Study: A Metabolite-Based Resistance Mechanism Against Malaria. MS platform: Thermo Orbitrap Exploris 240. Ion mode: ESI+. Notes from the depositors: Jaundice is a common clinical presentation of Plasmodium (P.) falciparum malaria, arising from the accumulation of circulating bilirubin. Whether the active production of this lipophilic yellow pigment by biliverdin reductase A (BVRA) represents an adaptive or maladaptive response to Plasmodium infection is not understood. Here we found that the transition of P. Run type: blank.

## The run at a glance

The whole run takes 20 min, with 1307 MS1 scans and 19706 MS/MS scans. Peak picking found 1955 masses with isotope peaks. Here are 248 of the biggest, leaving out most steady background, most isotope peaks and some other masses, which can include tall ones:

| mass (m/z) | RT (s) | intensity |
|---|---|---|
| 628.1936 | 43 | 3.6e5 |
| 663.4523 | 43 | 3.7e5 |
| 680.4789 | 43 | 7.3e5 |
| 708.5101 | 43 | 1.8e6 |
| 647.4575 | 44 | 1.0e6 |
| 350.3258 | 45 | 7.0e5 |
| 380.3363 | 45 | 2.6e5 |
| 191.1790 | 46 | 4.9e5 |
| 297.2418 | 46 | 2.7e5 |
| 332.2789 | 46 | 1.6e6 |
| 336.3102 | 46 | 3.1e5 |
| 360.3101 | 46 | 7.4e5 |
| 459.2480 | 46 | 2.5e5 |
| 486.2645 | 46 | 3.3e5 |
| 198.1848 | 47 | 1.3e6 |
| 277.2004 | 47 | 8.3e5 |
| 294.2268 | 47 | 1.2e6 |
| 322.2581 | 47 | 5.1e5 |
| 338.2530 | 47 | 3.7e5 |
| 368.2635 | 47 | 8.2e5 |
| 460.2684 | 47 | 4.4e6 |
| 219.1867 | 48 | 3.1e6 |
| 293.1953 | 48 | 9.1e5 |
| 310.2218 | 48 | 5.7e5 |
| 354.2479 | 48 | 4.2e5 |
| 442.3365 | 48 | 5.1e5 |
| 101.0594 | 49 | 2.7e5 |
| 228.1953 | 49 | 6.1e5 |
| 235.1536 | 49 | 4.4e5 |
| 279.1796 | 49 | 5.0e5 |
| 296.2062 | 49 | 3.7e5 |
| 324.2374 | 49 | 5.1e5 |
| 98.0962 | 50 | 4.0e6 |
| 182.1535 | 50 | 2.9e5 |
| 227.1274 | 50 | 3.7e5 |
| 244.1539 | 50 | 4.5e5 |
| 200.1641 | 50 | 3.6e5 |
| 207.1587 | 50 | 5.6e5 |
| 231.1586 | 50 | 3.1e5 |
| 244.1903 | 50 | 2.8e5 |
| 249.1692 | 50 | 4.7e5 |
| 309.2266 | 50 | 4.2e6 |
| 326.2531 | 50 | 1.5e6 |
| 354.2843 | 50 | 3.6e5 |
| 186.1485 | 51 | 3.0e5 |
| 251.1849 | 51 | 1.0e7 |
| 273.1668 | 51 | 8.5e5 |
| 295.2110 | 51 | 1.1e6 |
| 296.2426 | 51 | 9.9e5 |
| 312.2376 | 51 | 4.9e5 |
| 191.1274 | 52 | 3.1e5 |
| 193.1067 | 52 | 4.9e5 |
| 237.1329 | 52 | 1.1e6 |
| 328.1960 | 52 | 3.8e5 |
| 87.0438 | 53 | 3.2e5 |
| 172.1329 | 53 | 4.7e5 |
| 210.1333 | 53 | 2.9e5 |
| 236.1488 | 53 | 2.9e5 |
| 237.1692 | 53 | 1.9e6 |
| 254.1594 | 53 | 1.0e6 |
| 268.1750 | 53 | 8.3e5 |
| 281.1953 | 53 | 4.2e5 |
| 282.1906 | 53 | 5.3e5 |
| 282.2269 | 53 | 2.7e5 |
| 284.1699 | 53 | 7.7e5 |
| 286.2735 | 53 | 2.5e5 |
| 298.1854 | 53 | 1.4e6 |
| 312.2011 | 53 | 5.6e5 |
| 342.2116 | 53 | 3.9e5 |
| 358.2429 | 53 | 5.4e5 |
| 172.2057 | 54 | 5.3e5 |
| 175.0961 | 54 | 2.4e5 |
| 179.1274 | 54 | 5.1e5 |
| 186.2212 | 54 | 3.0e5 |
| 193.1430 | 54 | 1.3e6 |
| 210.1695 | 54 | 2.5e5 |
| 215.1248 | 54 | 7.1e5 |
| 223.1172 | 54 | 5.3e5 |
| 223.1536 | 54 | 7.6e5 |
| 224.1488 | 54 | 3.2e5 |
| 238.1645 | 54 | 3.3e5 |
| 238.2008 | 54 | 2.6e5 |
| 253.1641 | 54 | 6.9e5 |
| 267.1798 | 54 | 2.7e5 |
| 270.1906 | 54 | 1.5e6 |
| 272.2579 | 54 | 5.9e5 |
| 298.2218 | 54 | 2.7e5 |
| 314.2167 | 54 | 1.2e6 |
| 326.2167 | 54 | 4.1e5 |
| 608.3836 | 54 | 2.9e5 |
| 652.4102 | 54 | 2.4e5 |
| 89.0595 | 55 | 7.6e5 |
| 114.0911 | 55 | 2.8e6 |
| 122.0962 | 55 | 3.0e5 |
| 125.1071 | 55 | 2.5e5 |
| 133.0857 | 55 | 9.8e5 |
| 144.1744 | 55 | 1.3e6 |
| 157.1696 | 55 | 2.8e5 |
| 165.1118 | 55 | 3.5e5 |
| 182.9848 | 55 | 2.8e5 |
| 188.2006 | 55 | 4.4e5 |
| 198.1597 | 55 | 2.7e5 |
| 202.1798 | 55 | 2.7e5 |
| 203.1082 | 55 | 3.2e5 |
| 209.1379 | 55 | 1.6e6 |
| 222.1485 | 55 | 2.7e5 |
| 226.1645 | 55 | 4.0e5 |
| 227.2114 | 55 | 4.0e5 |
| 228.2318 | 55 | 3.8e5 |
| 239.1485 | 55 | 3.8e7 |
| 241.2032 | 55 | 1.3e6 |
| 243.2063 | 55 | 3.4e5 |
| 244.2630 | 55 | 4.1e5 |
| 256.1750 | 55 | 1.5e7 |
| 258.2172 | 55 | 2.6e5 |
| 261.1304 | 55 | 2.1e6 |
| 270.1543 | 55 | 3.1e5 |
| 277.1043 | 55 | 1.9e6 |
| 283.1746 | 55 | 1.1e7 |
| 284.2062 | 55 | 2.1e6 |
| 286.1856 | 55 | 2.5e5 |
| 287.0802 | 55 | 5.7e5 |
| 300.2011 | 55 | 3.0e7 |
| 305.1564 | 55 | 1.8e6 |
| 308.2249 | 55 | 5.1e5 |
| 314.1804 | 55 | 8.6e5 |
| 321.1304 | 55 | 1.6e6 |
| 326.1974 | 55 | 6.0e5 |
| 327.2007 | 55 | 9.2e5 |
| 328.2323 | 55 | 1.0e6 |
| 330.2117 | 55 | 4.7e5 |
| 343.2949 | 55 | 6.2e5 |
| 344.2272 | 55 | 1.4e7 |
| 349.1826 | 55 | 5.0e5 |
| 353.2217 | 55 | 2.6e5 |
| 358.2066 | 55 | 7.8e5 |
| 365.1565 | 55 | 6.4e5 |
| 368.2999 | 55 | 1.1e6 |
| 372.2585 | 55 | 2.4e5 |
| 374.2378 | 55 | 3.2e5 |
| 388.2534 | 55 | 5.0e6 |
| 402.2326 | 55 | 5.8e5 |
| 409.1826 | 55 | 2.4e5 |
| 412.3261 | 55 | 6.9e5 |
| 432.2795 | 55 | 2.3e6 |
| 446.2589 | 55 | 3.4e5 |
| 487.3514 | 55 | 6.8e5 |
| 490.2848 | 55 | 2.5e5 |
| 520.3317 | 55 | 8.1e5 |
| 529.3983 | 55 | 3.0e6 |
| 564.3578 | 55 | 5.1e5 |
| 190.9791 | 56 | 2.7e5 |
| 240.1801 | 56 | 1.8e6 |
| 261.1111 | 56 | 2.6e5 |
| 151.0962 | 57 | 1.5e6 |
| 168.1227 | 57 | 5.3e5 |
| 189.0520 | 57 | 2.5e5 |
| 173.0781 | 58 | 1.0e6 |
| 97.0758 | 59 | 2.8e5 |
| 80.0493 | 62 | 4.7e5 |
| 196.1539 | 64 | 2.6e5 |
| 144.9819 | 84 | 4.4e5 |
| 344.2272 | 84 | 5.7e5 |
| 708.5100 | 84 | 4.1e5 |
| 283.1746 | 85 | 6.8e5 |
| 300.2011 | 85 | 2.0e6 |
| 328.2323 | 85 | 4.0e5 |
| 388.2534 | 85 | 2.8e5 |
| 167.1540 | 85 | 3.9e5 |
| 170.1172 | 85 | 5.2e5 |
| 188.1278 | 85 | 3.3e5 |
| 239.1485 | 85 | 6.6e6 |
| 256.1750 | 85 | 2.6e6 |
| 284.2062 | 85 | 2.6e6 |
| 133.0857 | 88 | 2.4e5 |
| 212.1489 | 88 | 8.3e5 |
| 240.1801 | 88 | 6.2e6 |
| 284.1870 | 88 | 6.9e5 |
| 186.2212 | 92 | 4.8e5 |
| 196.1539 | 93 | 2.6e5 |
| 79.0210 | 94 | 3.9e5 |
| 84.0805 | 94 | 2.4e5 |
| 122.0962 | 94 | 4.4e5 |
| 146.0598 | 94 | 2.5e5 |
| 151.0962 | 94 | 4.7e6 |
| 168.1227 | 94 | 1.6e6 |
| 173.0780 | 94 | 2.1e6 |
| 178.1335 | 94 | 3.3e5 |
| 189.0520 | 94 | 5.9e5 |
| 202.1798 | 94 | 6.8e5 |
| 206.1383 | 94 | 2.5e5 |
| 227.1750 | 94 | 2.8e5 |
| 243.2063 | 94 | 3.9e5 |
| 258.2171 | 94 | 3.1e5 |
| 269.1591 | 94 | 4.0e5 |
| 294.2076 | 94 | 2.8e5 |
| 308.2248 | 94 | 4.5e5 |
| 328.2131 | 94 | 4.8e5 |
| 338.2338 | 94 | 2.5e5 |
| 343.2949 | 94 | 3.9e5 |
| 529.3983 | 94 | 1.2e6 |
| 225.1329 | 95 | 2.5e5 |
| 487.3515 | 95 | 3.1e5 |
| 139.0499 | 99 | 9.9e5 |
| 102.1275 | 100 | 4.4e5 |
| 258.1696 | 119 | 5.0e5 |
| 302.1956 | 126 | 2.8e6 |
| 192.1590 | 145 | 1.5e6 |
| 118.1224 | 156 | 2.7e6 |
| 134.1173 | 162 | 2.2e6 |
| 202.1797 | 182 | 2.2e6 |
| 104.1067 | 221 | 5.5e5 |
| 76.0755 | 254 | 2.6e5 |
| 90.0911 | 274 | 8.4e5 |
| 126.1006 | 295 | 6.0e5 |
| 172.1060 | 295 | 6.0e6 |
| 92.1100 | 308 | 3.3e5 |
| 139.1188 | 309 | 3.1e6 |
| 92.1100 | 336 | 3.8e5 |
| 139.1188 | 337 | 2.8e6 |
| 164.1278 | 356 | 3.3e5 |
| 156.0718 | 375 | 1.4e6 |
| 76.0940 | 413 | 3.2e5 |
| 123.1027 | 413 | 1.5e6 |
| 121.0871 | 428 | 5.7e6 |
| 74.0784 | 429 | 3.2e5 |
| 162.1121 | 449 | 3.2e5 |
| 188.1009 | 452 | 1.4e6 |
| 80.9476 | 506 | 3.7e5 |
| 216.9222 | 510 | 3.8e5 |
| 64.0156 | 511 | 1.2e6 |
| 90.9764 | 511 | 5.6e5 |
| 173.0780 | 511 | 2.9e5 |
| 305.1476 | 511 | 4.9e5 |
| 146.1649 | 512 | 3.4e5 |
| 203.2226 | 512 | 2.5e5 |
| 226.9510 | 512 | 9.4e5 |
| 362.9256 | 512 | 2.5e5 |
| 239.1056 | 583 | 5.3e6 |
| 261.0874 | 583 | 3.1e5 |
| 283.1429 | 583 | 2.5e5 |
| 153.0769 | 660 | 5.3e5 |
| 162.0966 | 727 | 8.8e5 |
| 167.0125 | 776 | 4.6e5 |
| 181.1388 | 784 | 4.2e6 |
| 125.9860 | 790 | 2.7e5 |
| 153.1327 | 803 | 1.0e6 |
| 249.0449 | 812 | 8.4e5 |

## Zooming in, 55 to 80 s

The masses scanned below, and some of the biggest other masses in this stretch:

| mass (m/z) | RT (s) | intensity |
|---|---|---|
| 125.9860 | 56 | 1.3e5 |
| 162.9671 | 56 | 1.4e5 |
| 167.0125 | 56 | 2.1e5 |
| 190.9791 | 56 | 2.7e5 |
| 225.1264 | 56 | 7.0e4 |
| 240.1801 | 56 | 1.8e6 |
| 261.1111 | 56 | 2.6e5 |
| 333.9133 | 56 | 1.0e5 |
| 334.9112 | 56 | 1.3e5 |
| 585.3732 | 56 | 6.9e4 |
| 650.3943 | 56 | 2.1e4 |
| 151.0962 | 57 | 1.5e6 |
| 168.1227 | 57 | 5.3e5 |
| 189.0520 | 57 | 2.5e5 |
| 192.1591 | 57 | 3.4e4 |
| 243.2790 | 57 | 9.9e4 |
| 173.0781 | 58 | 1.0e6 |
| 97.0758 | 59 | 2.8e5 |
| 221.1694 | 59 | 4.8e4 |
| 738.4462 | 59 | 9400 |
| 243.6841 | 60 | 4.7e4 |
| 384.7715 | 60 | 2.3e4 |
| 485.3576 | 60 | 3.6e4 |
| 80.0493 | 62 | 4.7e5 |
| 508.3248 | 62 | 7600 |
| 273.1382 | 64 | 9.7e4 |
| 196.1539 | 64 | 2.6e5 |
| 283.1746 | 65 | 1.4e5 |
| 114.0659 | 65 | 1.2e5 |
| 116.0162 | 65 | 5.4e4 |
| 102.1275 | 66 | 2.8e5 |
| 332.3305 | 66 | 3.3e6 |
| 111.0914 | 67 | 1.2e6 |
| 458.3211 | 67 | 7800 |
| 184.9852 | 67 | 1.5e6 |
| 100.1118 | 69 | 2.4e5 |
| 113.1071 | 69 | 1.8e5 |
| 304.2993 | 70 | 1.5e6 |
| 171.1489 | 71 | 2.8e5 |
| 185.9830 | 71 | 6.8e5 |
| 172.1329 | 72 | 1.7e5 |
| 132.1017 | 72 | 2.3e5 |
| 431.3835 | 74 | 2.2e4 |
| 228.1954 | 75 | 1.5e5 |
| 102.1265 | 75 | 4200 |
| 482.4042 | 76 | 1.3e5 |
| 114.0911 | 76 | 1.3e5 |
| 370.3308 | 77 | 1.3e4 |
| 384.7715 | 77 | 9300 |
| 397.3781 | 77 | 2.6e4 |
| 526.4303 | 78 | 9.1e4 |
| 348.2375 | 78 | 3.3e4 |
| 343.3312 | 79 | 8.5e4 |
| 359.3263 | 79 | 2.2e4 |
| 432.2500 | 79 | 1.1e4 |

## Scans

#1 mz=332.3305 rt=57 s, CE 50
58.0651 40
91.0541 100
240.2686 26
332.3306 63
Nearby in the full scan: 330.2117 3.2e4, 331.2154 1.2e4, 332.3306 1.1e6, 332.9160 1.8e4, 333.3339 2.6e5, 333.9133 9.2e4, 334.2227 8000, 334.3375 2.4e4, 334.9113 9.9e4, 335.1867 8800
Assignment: Composition C23H42N+; not identified further. Likely class: Benzene and substituted derivatives.
Fragment ions:
- 58.0651 C3H8N+
- 91.0541 C7H7+
- 240.2686 C16H34N+ (loss of C7H8)
- 332.3306 C23H42N+ (precursor)

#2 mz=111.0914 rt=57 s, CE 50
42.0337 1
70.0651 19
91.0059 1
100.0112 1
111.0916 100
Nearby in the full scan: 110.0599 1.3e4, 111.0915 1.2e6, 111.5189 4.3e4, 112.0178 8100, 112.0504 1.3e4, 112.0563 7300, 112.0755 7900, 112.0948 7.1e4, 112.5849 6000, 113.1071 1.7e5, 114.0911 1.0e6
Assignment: Composition C6H11N2+; not identified further.
Fragment ions:
- 42.0337 C2H4N+ (loss of C4H7N)
- 70.0651 C4H8N+ (loss of C2H3N)
- 111.0916 C6H11N2+ (precursor)

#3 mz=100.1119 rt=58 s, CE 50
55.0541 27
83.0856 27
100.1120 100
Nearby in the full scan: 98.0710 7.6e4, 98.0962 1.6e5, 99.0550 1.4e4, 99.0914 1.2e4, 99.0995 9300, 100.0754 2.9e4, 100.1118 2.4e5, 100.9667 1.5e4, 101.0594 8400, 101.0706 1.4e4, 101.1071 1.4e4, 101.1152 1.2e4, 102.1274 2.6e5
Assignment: Composition C6H14N+; not identified further.
Fragment ions:
- 55.0541 C4H7+ (loss of C2H7N)
- 83.0856 C6H11+ (loss of NH3)
- 100.1120 C6H14N+ (precursor)

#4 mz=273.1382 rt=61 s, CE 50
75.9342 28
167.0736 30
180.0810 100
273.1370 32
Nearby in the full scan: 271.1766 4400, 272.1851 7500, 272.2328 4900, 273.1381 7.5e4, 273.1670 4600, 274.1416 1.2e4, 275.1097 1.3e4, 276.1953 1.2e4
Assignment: Ion formula probably C19H17N2+. This scan alone may not settle the call.
Fragment ions:
- 167.0736 C12H9N+•
- 180.0810 C13H10N+ (loss of C6H7N)
- 273.1370 C19H17N2+ (precursor)
Ranked candidates for C19H16N2 [M+H]+:
- N,N'-diphenylbenzenecarboximidamide, c1ccc(N=C(Nc2ccccc2)c2ccccc2)cc1 (8%)
- N-(benzhydrylideneamino)aniline, c1ccc(NN=C(c2ccccc2)c2ccccc2)cc1 (3%)
- none of these (89%)

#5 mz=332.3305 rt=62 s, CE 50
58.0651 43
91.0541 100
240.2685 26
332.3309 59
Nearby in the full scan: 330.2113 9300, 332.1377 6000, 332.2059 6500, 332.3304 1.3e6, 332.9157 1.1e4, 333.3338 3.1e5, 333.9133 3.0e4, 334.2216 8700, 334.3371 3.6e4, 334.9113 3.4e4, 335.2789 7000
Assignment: [M]+ of C23H42N: Benzyl-dimethyl-tetradecylammonium, CCCCCCCCCCCCCC[N+](C)(C)Cc1ccccc1, or an isomer much like it. Likely class: Benzene and substituted derivatives.
Fragment ions:
- 58.0651 C3H8N+
- 91.0541 C7H7+
- 240.2685 C16H34N+ (loss of C7H8)
- 332.3309 C23H42N+ (precursor)

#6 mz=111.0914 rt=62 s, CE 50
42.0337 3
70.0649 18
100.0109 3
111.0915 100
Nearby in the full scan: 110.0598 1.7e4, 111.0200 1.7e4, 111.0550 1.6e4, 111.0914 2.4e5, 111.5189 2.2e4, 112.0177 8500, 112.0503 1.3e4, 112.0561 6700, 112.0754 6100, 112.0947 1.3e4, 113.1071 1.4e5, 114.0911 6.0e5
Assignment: Composition C6H11N2+; not identified further.
Fragment ions:
- 42.0337 C2H4N+ (loss of C4H7N)
- 70.0649 C4H8N+ (loss of C2H3N)
- 111.0915 C6H11N2+ (precursor)

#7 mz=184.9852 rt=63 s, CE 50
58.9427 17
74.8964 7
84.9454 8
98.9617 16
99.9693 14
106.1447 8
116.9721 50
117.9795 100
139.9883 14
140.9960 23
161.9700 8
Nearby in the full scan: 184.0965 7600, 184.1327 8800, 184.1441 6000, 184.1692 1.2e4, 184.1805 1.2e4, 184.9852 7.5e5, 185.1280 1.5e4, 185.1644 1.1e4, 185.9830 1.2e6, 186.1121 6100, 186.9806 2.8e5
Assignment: Reads as inorganic or metal-containing ion.

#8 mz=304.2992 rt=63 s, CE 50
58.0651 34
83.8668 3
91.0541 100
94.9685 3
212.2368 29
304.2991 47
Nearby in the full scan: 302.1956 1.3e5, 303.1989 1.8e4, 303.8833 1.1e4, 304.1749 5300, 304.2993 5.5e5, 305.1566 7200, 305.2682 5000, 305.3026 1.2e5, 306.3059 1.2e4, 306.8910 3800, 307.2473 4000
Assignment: Composition C21H38N+; not identified further. Likely class: Benzene and substituted derivatives.
Fragment ions:
- 58.0651 C3H8N+
- 91.0541 C7H7+
- 212.2368 C14H30N+ (loss of C7H8)
- 304.2991 C21H38N+ (precursor)

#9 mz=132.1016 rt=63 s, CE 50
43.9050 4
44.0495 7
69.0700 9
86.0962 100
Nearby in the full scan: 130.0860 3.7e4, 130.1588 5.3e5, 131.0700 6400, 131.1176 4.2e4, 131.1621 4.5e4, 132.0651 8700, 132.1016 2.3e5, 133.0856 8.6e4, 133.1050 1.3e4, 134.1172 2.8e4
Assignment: [M+H]+ of C6H13NO2; probably Leucine, CC(C)CC(N)C(=O)O or a near isomer. Likely class: Carboxylic acids and derivatives.
Fragment ions:
- 44.0495 C2H6N+ (loss of C4H8O2)
- 69.0700 C5H9+ (loss of CH5NO2)
- 86.0962 C5H12N+ (loss of CH2O2)

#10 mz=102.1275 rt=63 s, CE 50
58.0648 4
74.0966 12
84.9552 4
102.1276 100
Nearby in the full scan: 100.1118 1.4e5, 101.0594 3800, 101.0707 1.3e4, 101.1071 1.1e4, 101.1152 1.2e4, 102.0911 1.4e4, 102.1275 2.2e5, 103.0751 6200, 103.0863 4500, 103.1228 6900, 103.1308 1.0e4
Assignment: Ion C6H16N+, likely [M+H]+ of C6H15N; structure open. Likely class: Organonitrogen compounds.
Fragment ions:
- 58.0648 C3H8N+ (loss of C3H8)
- 74.0966 C4H12N+ (loss of C2H4)
- 102.1276 C6H16N+ (precursor)
Ranked candidates for C6H15N [M+H]+:
- Triethylamine, CCN(CC)CC (37%)
- hexylamine, CCCCCCN (6%)
- none of these (57%)

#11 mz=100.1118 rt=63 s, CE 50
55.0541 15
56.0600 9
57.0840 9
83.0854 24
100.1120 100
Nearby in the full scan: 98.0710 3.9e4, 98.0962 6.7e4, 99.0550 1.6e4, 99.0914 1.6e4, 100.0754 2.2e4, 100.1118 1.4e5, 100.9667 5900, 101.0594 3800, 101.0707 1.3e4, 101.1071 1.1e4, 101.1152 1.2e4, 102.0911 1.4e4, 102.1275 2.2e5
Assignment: Composition C6H14N+; not identified further.
Fragment ions:
- 55.0541 C4H7+ (loss of C2H7N)
- 83.0854 C6H11+ (loss of NH3)
- 100.1120 C6H14N+ (precursor)

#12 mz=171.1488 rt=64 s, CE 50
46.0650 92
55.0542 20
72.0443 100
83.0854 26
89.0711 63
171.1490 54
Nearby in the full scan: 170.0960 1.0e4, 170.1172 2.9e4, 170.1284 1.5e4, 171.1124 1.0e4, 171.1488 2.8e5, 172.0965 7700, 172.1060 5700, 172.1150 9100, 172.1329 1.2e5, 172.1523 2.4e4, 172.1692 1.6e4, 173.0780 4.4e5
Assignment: C9H18N2O, seen as [M+H]+; assigned to 3-Cyclohexyl-1,1-dimethylurea, CN(C)C(=O)NC1CCCCC1. Likely class: Organic carbonic acids and derivatives.
Fragment ions:
- 46.0650 C2H8N+
- 55.0542 C4H7+
- 72.0443 C3H6NO+ (loss of C6H13N)
- 83.0854 C6H11+ (piece *C1CCCCC1)
- 89.0711 C3H9N2O+ (loss of C6H10)
- 171.1490 C9H19N2O+ (precursor)
Ranked candidates for C9H18N2O [M+H]+:
- 3-Cyclohexyl-1,1-dimethylurea, CN(C)C(=O)NC1CCCCC1 (92%)
- none of these (8%)

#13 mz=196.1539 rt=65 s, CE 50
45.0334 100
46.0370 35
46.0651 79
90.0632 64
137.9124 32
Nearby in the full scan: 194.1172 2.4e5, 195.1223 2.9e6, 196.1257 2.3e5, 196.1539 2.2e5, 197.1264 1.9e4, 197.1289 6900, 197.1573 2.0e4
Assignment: Ion formula probably C8H22NO4+. This scan alone may not settle the call. The spectrum may be mixed.
Fragment ions:
- 45.0334 C2H5O+

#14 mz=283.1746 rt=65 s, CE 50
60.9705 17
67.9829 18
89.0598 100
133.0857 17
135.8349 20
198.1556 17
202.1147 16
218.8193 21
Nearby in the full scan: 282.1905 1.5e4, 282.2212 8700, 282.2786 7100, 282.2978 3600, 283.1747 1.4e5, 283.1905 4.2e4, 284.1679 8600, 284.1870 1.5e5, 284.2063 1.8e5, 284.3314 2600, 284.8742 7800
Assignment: Tentatively Hexaethylene glycol, OCCOCCOCCOCCOCCOCCO (C12H26O7, [M+H]+). Likely class: Organooxygen compounds.
Fragment ions:
- 89.0598 C4H9O2+
- 133.0857 C6H13O3+
Ranked candidates for C12H26O7 [M+H]+:
- Hexaethylene glycol, OCCOCCOCCOCCOCCOCCO (62%)
- none of these (38%)

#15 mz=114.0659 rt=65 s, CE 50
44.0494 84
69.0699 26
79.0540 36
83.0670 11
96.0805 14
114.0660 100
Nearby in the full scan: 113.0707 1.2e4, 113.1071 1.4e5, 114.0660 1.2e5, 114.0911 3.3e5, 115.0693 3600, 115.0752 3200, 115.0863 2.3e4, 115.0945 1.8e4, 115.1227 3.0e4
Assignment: Ion formula probably C4H8N3O+. The spectrum may be mixed.

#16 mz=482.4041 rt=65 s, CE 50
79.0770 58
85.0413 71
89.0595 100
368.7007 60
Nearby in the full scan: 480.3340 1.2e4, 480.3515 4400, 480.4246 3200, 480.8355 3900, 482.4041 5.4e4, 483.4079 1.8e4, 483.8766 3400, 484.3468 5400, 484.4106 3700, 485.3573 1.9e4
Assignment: Composition C25H56NO7+; not identified further. This scan alone may not settle the call. Some main peaks are unassigned, so the spectrum may be mixed.

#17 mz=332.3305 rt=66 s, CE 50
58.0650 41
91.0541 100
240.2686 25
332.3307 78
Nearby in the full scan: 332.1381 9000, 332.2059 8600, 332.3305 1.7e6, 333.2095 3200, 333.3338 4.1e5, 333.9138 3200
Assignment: Composition C23H42N+; not identified further. Likely class: Benzene and substituted derivatives.
Fragment ions:
- 58.0650 C3H8N+
- 91.0541 C7H7+
- 240.2686 C16H34N+ (loss of C7H8)
- 332.3307 C23H42N+ (precursor)

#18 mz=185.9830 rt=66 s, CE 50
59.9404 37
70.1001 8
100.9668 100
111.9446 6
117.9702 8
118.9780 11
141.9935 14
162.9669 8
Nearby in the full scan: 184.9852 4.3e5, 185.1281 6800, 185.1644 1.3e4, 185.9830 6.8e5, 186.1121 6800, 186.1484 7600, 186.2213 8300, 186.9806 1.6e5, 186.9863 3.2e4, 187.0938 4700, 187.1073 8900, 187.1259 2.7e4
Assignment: Reads as inorganic or metal-containing ion.

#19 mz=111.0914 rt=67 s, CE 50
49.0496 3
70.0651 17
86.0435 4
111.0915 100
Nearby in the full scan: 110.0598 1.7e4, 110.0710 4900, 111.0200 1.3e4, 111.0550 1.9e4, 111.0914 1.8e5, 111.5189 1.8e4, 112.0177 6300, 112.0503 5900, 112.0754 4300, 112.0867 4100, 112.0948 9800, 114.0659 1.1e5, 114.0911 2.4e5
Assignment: Composition C6H11N2+; not identified further.
Fragment ions:
- 70.0651 C4H8N+ (loss of C2H3N)
- 111.0915 C6H11N2+ (precursor)

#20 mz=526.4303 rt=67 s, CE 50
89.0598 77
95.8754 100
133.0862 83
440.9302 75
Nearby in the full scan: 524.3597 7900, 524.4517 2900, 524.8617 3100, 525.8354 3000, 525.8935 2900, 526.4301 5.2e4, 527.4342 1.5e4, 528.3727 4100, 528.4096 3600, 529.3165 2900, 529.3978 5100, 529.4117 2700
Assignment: Composition C27H60NO8+; not identified further. This scan alone may not settle the call. Some main peaks are unassigned, so the spectrum may be mixed.

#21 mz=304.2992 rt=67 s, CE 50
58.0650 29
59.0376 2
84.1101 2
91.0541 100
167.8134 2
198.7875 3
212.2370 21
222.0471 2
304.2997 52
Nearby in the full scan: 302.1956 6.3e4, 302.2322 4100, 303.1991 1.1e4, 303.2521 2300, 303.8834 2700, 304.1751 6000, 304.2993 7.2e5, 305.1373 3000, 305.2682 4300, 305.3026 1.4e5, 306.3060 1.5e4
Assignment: Composition C21H38N+; not identified further. Likely class: Benzene and substituted derivatives.
Fragment ions:
- 58.0650 C3H8N+
- 91.0541 C7H7+
- 212.2370 C14H30N+ (loss of C7H8)
- 304.2997 C21H38N+ (precursor)

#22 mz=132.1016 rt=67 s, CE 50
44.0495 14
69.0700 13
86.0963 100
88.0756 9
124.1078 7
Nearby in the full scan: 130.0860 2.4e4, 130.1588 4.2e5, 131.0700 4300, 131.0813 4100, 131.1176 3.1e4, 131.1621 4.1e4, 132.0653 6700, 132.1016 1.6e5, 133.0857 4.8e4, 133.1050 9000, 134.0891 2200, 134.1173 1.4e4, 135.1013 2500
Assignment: Ion C6H14NO2+, likely [M+H]+ of C6H13NO2; structure open. Likely class: Carboxylic acids and derivatives.
Fragment ions:
- 44.0495 C2H6N+ (loss of C4H8O2)
- 69.0700 C5H9+ (loss of CH5NO2)
- 86.0963 C5H12N+ (loss of CH2O2)
- 88.0756 C4H10NO+ (loss of C2H4O)
Ranked candidates for C6H13NO2 [M+H]+:
- Leucine, CC(C)CC(N)C(=O)O (26%)
- Isoleucine, CCC(C)C(N)C(=O)O (5%)
- none of these (69%)

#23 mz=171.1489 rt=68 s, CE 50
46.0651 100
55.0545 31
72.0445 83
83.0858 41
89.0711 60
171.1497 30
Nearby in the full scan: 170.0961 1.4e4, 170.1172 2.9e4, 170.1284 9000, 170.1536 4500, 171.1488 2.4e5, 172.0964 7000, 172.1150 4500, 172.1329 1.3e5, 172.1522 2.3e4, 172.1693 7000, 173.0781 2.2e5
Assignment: C9H18N2O, seen as [M+H]+; assigned to 3-Cyclohexyl-1,1-dimethylurea, CN(C)C(=O)NC1CCCCC1. Likely class: Organic carbonic acids and derivatives.
Fragment ions:
- 46.0651 C2H8N+
- 55.0545 C4H7+
- 72.0445 C3H6NO+ (loss of C6H13N)
- 83.0858 C6H11+ (piece *C1CCCCC1)
- 89.0711 C3H9N2O+ (loss of C6H10)
- 171.1497 C9H19N2O+ (precursor)
Ranked candidates for C9H18N2O [M+H]+:
- 3-Cyclohexyl-1,1-dimethylurea, CN(C)C(=O)NC1CCCCC1 (92%)
- none of these (8%)

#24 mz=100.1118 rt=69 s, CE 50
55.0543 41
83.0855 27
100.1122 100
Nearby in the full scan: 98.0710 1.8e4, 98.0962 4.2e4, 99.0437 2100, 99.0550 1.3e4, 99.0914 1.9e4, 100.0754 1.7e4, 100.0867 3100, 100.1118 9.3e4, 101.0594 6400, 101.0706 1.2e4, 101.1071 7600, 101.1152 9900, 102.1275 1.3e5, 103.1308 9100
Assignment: Composition C6H14N+; not identified further.
Fragment ions:
- 55.0543 C4H7+ (loss of C2H7N)
- 83.0855 C6H11+ (loss of NH3)
- 100.1122 C6H14N+ (precursor)

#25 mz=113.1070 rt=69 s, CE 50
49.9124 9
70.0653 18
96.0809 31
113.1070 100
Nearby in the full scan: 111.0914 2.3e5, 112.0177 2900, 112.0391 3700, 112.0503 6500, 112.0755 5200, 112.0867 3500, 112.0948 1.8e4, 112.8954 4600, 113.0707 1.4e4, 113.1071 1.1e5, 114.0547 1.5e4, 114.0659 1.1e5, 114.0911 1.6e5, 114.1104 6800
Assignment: Composition C6H13N2+; not identified further.
Fragment ions:
- 70.0653 C4H8N+ (loss of C2H5N)
- 96.0809 C6H10N+ (loss of NH3)
- 113.1070 C6H13N2+ (precursor)

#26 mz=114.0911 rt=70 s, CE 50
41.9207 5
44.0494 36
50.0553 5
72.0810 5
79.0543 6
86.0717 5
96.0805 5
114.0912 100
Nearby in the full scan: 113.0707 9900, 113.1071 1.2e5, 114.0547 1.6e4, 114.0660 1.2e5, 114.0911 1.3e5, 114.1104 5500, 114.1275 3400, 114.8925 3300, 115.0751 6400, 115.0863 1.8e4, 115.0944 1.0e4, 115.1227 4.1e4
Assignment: Composition C6H12NO+; not identified further.
Fragment ions:
- 44.0494 C2H6N+ (loss of C4H6O)
- 72.0810 C4H10N+ (loss of C2H2O)
- 79.0543 C6H7+ (loss of H2O + NH3)
- 96.0805 C6H10N+ (loss of H2O)
- 114.0912 C6H12NO+ (precursor)

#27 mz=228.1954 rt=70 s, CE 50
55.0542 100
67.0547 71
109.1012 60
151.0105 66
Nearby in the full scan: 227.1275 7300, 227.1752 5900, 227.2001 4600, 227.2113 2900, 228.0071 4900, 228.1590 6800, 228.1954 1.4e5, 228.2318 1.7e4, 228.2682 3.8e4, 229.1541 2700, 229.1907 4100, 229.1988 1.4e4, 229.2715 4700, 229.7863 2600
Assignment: Composition C13H26NO2+; not identified further.
Fragment ions:
- 55.0542 C4H7+
- 67.0547 C5H7+
- 109.1012 C8H13+

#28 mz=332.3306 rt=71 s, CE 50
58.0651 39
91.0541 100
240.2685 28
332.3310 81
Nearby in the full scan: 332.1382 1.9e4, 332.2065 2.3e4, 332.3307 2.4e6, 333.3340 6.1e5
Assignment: [M]+ of C23H42N: Benzyl-dimethyl-tetradecylammonium, CCCCCCCCCCCCCC[N+](C)(C)Cc1ccccc1, or an isomer much like it. Likely class: Benzene and substituted derivatives.
Fragment ions:
- 58.0651 C3H8N+
- 91.0541 C7H7+
- 240.2685 C16H34N+ (loss of C7H8)
- 332.3310 C23H42N+ (precursor)

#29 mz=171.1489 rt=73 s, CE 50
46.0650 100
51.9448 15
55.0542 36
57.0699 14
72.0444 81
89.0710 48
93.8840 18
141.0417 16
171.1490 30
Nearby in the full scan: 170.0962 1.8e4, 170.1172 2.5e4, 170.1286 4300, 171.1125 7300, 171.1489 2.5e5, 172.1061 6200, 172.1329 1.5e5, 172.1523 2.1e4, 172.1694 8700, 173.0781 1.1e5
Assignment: Ion C9H19N2O+, likely [M+H]+ of C9H18N2O; structure open. Likely class: Organic carbonic acids and derivatives.
Fragment ions:
- 46.0650 C2H8N+
- 55.0542 C4H7+
- 57.0699 C4H9+
- 72.0444 C3H6NO+ (loss of C6H13N)
- 89.0710 C3H9N2O+ (loss of C6H10)
- 171.1490 C9H19N2O+ (precursor)
Ranked candidates for C9H18N2O [M+H]+:
- 3-Cyclohexyl-1,1-dimethylurea, CN(C)C(=O)NC1CCCCC1 (19%)
- none of these (81%)

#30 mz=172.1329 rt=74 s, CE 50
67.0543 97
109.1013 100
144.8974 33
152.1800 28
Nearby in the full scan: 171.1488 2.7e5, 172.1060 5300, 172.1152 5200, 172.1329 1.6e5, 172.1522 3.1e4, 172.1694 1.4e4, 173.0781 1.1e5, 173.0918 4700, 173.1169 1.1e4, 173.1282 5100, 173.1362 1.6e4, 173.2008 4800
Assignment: Composition C9H18NO2+; not identified further.
Fragment ions:
- 67.0543 C5H7+
- 109.1013 C8H13+ (loss of CH5NO2)

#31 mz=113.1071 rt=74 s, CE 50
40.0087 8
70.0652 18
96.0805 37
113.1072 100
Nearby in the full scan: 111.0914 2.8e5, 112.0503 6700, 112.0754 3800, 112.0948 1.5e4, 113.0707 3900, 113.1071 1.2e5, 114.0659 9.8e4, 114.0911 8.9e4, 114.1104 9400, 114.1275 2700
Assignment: Composition C6H13N2+; not identified further.
Fragment ions:
- 70.0652 C4H8N+ (loss of C2H5N)
- 96.0805 C6H10N+ (loss of NH3)
- 113.1072 C6H13N2+ (precursor)

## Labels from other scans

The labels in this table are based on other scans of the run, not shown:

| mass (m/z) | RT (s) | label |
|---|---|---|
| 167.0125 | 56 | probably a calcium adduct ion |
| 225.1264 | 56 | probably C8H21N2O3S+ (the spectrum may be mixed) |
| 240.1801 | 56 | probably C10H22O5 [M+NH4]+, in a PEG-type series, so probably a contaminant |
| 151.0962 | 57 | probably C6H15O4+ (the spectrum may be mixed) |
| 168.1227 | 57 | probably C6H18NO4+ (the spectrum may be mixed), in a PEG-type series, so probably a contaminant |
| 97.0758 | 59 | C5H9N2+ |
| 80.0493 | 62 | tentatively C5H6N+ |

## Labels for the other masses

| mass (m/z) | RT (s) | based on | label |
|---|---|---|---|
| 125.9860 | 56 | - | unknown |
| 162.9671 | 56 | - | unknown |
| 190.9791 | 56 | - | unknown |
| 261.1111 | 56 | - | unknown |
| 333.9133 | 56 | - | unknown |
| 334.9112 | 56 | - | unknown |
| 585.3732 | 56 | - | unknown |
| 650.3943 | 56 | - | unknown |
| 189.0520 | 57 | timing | probably [M+K]+ of the molecule that gives 151.0962 (C6H14O4) |
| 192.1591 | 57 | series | likely an ethoxylated polymer, in a series with steps of C2H4O |
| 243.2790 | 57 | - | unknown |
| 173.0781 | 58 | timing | probably [M+Na]+ of the molecule that gives 151.0962 (C6H14O4) |
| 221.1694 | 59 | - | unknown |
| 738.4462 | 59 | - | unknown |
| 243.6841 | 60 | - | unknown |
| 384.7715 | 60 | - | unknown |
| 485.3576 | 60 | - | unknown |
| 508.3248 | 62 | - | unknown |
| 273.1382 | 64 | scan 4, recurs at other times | tentatively C19H17N2+ (perhaps background, or a peak's tail) |
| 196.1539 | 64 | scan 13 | tentatively C8H22NO4+ (the spectrum may be mixed), in a PEG-type series, so probably a contaminant |
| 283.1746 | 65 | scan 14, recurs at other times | tentatively Hexaethylene glycol, C12H26O7 [M+H]+, usually a lab contaminant (perhaps background, or a peak's tail) |
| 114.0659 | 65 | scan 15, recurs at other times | tentatively C4H8N3O+ (the spectrum may be mixed) (perhaps background, or a peak's tail) |
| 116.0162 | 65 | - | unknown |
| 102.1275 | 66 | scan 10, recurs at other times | probably C6H15N [M+H]+ (perhaps background, or a peak's tail) |
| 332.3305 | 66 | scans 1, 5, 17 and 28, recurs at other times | Benzyl-dimethyl-tetradecylammonium or an isomer, C23H42N [M]+, usually a lab contaminant (perhaps background, or a peak's tail) |
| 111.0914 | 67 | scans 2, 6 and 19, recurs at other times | C6H11N2+ (perhaps background, or a peak's tail) |
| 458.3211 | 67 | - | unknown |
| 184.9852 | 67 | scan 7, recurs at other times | probably an inorganic or metal-containing ion (perhaps background, or a peak's tail) |
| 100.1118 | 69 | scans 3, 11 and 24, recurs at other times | C6H14N+ (perhaps background, or a peak's tail) |
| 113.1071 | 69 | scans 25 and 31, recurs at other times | C6H13N2+ (perhaps background, or a peak's tail) |
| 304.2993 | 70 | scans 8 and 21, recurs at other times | C21H38N+ (perhaps background, or a peak's tail) |
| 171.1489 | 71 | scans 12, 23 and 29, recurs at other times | 3-Cyclohexyl-1,1-dimethylurea, C9H18N2O [M+H]+ (perhaps background, or a peak's tail) |
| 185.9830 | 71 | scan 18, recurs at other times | probably an inorganic or metal-containing ion (perhaps background, or a peak's tail) |
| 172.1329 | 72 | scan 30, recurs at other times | C9H18NO2+ (perhaps background, or a peak's tail) |
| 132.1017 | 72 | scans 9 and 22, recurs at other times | likely Leucine or an isomer, C6H13NO2 [M+H]+ (perhaps background, or a peak's tail) |
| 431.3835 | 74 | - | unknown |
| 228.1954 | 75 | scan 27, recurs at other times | C13H26NO2+ (perhaps background, or a peak's tail) |
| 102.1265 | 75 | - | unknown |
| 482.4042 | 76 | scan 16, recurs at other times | probably C25H56NO7+ (the spectrum may be mixed) (perhaps background, or a peak's tail) |
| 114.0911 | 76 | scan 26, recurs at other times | C6H12NO+ (perhaps background, or a peak's tail) |
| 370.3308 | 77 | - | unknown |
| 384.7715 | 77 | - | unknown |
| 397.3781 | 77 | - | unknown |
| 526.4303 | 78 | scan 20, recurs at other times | probably C27H60NO8+ (the spectrum may be mixed) (perhaps background, or a peak's tail) |
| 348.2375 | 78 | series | likely an ethoxylated polymer, in a series with steps of C2H4O |
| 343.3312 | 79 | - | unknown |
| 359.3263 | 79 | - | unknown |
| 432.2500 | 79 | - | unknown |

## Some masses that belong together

- At 57 s, 3 masses probably come from one molecule, C6H14O4: 151.0962 [M+H]+, 173.0781 [M+Na]+ and 189.0520 [M+K]+.